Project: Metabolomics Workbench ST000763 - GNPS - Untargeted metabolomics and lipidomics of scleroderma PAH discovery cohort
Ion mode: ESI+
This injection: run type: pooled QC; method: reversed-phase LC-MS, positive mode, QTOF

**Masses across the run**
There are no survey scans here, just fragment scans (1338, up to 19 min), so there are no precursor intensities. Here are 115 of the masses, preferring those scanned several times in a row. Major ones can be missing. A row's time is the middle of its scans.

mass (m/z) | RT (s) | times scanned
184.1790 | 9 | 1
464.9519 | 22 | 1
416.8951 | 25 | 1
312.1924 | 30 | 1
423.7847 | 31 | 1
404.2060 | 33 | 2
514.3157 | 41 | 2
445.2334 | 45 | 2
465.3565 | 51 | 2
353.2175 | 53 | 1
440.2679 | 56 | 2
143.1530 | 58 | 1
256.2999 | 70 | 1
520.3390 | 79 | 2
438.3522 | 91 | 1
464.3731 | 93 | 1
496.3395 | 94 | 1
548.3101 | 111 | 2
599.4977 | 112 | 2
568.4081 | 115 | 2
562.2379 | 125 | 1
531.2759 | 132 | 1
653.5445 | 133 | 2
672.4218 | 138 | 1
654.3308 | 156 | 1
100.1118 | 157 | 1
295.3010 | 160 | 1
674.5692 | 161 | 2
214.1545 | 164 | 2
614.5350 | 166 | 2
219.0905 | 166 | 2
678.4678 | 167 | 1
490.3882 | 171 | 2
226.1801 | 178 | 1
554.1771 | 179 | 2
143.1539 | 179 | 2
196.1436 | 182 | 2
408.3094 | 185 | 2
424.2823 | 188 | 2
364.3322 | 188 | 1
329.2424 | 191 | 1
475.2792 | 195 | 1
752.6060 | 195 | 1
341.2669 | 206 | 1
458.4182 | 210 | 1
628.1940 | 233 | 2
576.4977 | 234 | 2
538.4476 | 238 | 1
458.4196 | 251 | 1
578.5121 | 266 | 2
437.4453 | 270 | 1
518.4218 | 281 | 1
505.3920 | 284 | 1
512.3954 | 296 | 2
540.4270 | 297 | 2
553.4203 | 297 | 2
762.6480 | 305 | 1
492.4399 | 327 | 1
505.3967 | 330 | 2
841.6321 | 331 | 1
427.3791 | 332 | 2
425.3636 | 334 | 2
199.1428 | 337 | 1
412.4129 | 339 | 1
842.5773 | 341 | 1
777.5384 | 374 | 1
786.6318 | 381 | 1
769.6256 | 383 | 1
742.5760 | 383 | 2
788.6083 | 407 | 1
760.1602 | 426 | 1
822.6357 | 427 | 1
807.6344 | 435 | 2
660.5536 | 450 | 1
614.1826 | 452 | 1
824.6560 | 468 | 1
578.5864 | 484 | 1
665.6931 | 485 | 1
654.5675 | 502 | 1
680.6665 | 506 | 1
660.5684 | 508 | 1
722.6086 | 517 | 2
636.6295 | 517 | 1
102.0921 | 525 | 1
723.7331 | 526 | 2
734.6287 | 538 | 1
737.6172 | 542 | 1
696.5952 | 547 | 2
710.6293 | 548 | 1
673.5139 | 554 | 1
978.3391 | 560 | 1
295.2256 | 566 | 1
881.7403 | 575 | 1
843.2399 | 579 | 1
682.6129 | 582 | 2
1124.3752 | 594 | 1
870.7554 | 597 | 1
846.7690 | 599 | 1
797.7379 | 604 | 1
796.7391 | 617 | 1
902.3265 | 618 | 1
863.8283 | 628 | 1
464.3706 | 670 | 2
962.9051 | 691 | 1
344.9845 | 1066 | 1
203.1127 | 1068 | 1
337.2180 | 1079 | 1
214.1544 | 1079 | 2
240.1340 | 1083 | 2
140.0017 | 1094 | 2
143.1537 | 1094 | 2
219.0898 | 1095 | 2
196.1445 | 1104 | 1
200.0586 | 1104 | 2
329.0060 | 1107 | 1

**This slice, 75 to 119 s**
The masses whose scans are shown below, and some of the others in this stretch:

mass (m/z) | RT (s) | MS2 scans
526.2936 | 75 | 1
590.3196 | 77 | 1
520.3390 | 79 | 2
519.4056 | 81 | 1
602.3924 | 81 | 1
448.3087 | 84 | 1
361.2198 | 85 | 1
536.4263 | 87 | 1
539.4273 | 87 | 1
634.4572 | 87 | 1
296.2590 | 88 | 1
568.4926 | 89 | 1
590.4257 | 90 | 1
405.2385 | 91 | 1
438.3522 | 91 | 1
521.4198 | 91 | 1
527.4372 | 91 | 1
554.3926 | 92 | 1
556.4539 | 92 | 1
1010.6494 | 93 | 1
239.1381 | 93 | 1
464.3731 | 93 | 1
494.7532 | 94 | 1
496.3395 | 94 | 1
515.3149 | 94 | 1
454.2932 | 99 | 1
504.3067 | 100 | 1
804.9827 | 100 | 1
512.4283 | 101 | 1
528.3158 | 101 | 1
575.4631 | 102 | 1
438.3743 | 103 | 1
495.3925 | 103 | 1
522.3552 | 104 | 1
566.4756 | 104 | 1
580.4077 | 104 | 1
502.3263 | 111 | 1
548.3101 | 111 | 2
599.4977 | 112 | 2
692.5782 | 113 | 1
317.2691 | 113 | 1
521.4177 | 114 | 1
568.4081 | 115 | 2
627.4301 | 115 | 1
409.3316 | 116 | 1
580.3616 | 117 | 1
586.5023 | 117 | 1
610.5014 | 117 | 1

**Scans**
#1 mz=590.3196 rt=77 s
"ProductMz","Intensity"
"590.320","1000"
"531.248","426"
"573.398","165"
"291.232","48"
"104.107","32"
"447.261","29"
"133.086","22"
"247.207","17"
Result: Probably LPC 22:6, C30H50NO7P, as [M+Na]+.
Peak assignments: m/z 590.320 C30H50NNaO7P+ precursor | m/z 531.248 C27H41NaO7P+ (loss of C3H9N) | m/z 291.232 C19H31O2+ | m/z 247.207 C17H27O+ | m/z 104.107 C5H14NO+

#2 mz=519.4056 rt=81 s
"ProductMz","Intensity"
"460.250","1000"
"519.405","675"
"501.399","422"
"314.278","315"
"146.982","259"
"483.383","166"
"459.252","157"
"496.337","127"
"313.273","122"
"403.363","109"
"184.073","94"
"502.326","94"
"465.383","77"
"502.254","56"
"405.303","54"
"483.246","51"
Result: Ion formula probably C32H55O5+. Another ion of the same compound would help confirm this.

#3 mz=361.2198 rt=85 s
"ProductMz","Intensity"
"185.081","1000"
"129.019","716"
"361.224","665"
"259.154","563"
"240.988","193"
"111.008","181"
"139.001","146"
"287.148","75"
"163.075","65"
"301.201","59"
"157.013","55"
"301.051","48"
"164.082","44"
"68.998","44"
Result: [M+H]+ of C18H32O7, probably Tributyl citrate, CCCCOC(=O)CC(O)(CC(=O)OCCCC)C(=O)OCCCC. Class: Carboxylic acids and derivatives.
Ranked candidates for C18H32O7 [M+H]+: Tributyl citrate, CCCCOC(=O)CC(O)(CC(=O)OCCCC)C(=O)OCCCC: 0.88 | other: 0.12
Peak assignments: m/z 361.224 C18H33O7+ precursor | m/z 301.201 C16H29O5+ (loss of C2H4O2) | m/z 287.148 C14H23O6+ (loss of C4H10O) | m/z 259.154 C13H23O5+ (loss of C5H10O2) | m/z 185.081 C9H13O4+ (loss of C9H20O3) | m/z 163.075 C10H11O2+ | m/z 157.013 C6H5O5+ | m/z 129.019 C5H5O4+ | m/z 111.008 C5H3O3+ | m/z 68.998 C3HO2+

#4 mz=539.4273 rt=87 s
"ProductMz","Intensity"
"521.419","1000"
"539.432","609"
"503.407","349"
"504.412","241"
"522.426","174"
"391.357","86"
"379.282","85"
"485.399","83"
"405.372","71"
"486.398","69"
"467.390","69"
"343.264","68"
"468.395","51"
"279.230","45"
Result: Ion C32H59O6+, likely [M+H]+ of C32H58O6; structure open.
Ranked candidates for C32H58O6 [M+H]+: 13,20-dioxodotriacontanedioic acid, O=C(O)CCCCCCCCCCCC(=O)CCCCCCC(=O)CCCCCCCCCCCC(=O)O: 0.11 | other: 0.89
Peak assignments: m/z 539.432 C32H59O6+ precursor | m/z 521.419 C32H57O5+ (loss of H2O) | m/z 503.407 C32H55O4+ (loss of 2 H2O) | m/z 485.399 C32H53O3+ (loss of 3 H2O) | m/z 467.390 C32H51O2+ | m/z 405.372 C27H49O2+ (loss of C5H10O4) | m/z 391.357 C26H47O2+ (loss of C6H12O4)

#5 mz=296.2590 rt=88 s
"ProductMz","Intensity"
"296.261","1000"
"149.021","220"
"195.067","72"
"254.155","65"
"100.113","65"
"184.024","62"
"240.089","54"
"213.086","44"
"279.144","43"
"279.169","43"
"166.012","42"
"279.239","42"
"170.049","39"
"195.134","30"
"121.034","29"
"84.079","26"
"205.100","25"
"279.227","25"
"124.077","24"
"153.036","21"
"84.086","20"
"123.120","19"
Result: Ion formula probably C18H34NO2+.

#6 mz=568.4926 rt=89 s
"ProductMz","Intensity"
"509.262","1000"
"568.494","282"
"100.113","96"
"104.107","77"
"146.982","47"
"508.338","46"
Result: Low-mass fragments fit 104.107 C5H14NO+, 100.113 C6H14N+.

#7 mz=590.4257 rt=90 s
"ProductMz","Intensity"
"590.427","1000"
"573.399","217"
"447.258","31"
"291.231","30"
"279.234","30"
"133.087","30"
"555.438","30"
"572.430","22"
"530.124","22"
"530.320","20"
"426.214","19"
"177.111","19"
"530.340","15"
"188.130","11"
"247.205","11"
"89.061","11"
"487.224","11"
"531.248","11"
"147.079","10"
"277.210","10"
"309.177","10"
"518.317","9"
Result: Ion C31H60NO9+, likely [M+NH4]+ of C31H56O9; structure open. A better scan would help confirm this.
Ranked candidates for C31H56O9 [M+NH4]+: CCCCCCCCCc1ccc(OCCOCCOCCOCCOCCOCCOCCOCCO)cc1: 0.25 | other: 0.75
Peak assignments: m/z 590.427 C31H60NO9+ precursor | m/z 573.399 C31H57O9+ (loss of NH3) | m/z 447.258 C22H39O9+ (loss of C9H21N) | m/z 291.231 C19H31O2+ | m/z 247.205 C17H27O+

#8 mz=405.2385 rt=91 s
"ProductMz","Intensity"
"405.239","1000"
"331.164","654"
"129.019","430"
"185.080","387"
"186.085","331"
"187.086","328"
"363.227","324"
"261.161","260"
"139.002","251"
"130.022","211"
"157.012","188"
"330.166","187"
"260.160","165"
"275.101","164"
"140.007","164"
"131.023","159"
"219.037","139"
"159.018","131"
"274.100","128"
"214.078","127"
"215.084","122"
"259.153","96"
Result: Mass differences fit C2H2O to 363.227. Low-mass fragments fit 129.019 C5H5O4+.

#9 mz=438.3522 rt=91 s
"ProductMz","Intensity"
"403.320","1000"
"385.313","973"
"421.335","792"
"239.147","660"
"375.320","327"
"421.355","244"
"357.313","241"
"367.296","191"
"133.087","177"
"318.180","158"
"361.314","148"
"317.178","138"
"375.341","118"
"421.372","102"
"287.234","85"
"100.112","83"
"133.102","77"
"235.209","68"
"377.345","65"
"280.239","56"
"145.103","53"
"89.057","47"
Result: Low-mass fragments fit 133.102 C10H13+, 100.112 C6H14N+.

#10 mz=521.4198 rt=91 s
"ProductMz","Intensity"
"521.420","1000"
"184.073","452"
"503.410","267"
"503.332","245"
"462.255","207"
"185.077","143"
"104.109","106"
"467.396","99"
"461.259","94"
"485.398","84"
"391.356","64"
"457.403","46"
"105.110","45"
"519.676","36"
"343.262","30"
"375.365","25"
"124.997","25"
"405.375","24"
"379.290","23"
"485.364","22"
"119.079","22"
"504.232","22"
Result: Mass differences fit H2O to 503.410, 2 H2O to 485.398, CH2O2 + H2O to 457.403.

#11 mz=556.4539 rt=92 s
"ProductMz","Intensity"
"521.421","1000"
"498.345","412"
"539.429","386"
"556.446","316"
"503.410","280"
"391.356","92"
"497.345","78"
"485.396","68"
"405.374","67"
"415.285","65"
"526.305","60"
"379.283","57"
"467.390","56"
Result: Appears at about the same time as scan 4, and the two masses fit one molecule, C32H58O6, as [M+H]+ there and [M+NH4]+ here. So this ion is probably C32H62NO6+.
Ranked candidates for C32H58O6 [M+NH4]+: 13,20-dioxodotriacontanedioic acid, O=C(O)CCCCCCCCCCCC(=O)CCCCCCC(=O)CCCCCCCCCCCC(=O)O: 0.34 | other: 0.66
Peak assignments: m/z 539.429 C32H59O6+ (loss of NH3) | m/z 521.421 C32H57O5+ (loss of H2O + NH3) | m/z 503.410 C32H55O4+ (loss of 2 H2O + NH3) | m/z 467.390 C32H51O2+ | m/z 405.374 C27H49O2+ (loss of C5H13NO4) | m/z 391.356 C26H47O2+ (loss of C6H15NO4)

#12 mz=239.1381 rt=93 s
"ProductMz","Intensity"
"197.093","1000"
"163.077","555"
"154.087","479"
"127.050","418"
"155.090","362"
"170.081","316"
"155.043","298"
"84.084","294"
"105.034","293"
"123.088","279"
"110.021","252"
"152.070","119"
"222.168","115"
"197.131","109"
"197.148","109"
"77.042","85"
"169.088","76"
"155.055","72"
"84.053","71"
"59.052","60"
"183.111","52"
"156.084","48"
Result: Low-mass fragments fit 154.087 C8H12NO2+, 127.050 C5H7N2O2+.

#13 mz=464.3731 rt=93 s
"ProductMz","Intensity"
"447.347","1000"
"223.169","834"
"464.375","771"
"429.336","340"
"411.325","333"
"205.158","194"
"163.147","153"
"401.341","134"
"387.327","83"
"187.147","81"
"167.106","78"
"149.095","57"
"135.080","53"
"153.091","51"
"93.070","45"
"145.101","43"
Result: Ion formula probably C28H50NO4+.
Peak assignments: m/z 464.375 C28H50NO4+ precursor | m/z 447.347 C28H47O4+ (loss of NH3) | m/z 429.336 C28H45O3+ (loss of H2O + NH3) | m/z 411.325 C28H43O2+ (loss of 2 H2O + NH3) | m/z 401.341 C27H45O2+ (loss of CH5NO2) | m/z 387.327 C26H43O2+ (loss of C2H7NO2) | m/z 223.169 C14H23O2+ | m/z 205.158 C14H21O+ | m/z 167.106 C10H15O2+ | m/z 153.091 C9H13O2+ | m/z 149.095 C10H13O+ | m/z 145.101 C11H13+ | m/z 135.080 C9H11O+ | m/z 93.070 C7H9+

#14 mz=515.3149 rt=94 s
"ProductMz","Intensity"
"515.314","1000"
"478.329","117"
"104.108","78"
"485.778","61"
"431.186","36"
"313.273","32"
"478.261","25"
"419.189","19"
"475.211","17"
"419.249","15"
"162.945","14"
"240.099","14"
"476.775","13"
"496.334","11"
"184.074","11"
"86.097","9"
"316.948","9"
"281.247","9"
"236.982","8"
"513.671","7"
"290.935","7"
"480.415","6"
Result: Low-mass fragments fit 104.108 C5H14NO+, 86.097 C5H12N+. Commonly read as 104.108 (choline), though other structures fit.

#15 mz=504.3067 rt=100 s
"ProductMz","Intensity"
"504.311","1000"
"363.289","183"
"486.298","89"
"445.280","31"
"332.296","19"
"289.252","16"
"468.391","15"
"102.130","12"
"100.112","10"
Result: Fragments are those of a lysophosphatidylethanolamine. Mass fits LPE 20:3, C25H46NO7P, as [M+H]+. Double-bond position and branching are not determined.
Peak assignments: m/z 504.311 C25H47NO7P+ precursor | m/z 486.298 C25H45NO6P+ (loss of H2O) | m/z 363.289 C23H39O3+ (loss of C2H8NO4P) | m/z 332.296 C22H38NO+ (loss of C3H9O6P) | m/z 289.252 C20H33O+ | m/z 100.112 C6H14N+

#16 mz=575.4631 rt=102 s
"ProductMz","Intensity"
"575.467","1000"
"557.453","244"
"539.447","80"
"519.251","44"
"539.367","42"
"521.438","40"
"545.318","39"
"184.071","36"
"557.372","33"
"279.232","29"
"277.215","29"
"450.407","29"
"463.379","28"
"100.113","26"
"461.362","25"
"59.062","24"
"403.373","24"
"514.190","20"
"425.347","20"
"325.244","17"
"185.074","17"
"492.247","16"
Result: Mass differences fit H2O to 557.453. Low-mass fragments fit 100.113 C6H14N+.

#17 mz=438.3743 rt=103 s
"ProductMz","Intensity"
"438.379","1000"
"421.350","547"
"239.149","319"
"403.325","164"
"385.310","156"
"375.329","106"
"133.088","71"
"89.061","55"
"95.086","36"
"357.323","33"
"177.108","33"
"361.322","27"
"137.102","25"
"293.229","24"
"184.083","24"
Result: Mass differences fit NH3 to 421.350. Low-mass fragments fit 95.086 C7H11+.

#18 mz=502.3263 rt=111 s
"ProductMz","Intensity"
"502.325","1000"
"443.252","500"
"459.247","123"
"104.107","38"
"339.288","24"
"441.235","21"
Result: Probably LPC O-16:1, C24H50NO6P, as [M+Na]+.
Peak assignments: m/z 502.325 C24H50NNaO6P+ precursor | m/z 443.252 C21H41NaO6P+ (loss of C3H9N) | m/z 104.107 C5H14NO+

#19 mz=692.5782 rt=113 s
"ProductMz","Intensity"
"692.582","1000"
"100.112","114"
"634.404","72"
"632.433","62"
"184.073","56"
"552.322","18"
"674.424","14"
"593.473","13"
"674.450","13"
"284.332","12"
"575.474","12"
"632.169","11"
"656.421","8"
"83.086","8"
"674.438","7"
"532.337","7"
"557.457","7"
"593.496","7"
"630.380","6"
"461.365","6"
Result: Low-mass fragments fit 100.112 C6H14N+, 83.086 C6H11+.

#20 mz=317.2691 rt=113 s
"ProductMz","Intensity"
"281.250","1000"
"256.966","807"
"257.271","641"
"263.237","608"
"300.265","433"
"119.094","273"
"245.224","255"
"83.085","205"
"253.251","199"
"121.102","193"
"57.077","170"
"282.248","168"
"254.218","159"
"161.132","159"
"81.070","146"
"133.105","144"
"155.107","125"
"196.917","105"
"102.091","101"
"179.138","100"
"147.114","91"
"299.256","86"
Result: Ion C18H37O4+, likely [M+H]+ of C18H36O4; structure open.

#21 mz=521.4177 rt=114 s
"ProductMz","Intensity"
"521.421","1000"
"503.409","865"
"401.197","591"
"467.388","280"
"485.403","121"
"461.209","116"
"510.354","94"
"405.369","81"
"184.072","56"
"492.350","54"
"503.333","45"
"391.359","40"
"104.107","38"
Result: Ion formula probably C32H57O5+. Class: Steroids and steroid derivatives.
Ranked candidates for C32H56O5 [M+H]+: CCCCCCCCOC(=O)CCC(C)C1CCC2C3C(O)CC4CC(O)CCC4(C)C3CC(O)C12C: 0.38 | CC(C)CCCCCOC(=O)CCC(C)C1CCC2C3C(O)CC4CC(O)CCC4(C)C3CC(O)C12C: 0.04 | other: 0.58
Peak assignments: m/z 521.421 C32H57O5+ precursor | m/z 503.409 C32H55O4+ (loss of H2O) | m/z 467.388 C32H51O2+ (loss of 3 H2O) | m/z 391.359 C26H47O2+ (loss of C6H10O3)

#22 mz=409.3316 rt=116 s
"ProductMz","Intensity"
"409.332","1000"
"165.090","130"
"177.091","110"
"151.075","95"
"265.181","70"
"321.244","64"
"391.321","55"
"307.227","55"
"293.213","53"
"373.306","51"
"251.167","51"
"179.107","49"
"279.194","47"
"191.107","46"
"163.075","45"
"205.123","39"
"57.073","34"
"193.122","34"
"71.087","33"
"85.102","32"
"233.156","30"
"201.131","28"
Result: Ion formula probably C25H45O4+. A better scan would help confirm this.
Peak assignments: m/z 409.332 C25H45O4+ precursor | m/z 391.321 C25H43O3+ (loss of H2O) | m/z 321.244 C20H33O3+ (loss of C5H12O) | m/z 307.227 C19H31O3+ (loss of C6H14O) | m/z 293.213 C18H29O3+ (loss of C7H16O) | m/z 265.181 C16H25O3+ (loss of C9H20O) | m/z 205.123 C13H17O2+ | m/z 193.122 C12H17O2+ | m/z 191.107 C12H15O2+ | m/z 179.107 C11H15O2+ | m/z 177.091 C11H13O2+ | m/z 163.075 C10H11O2+ | m/z 151.075 C9H11O2+

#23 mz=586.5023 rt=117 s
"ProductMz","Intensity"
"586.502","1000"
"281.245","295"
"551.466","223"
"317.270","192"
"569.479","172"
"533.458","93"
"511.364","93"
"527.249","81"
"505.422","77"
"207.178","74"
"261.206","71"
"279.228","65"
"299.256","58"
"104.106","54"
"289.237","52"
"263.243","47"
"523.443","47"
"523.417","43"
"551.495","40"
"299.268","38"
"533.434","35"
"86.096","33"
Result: Mass differences fit NH3 to 569.479, H2O + NH3 to 551.466. Low-mass fragments fit 104.106 C5H14NO+, 86.096 C5H12N+. Commonly read as 104.106 (choline), though other structures fit.

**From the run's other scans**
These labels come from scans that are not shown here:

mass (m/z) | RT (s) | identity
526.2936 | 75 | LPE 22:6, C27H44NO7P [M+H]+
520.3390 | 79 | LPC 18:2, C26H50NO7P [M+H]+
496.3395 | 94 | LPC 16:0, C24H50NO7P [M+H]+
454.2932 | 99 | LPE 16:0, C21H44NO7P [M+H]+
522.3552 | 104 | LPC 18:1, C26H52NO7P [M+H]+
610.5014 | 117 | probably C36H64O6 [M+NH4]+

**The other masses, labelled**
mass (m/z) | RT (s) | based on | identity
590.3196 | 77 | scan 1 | likely LPC 22:6, C30H50NO7P [M+Na]+
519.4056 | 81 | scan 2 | tentatively C32H55O5+
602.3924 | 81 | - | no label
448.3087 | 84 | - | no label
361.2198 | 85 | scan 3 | likely Tributyl citrate, C18H32O7 [M+H]+, usually a lab contaminant
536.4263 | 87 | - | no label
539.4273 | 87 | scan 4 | probably C32H58O6 [M+H]+
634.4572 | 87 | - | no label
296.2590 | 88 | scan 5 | tentatively C18H34NO2+
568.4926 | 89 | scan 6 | no label
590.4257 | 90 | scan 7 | probably C31H56O9 [M+NH4]+
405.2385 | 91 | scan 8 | no label
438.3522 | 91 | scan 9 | no label
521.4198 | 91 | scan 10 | no label
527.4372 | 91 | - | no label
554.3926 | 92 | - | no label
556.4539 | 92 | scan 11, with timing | probably [M+NH4]+ of the molecule that gives 539.4273 (C32H58O6)
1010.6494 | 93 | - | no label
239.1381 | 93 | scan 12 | no label
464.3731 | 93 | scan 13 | tentatively C28H50NO4+
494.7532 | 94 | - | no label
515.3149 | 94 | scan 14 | no label
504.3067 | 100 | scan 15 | LPE 20:3, C25H46NO7P [M+H]+
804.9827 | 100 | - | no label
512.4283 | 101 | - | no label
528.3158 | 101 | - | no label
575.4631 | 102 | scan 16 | no label
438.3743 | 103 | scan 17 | no label
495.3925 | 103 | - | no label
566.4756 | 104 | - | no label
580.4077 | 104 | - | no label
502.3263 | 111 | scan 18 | likely LPC O-16:1, C24H50NO6P [M+Na]+
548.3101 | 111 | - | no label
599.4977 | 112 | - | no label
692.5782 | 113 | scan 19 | no label
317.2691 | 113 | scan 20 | probably C18H36O4 [M+H]+
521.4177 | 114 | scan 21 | tentatively C32H57O5+
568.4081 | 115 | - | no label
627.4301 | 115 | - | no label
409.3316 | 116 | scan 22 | tentatively C25H45O4+
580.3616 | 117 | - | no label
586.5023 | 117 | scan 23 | no label

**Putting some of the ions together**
- At 87 s, 2 masses probably come from one molecule, C32H58O6: 539.4273 [M+H]+ and 556.4539 [M+NH4]+.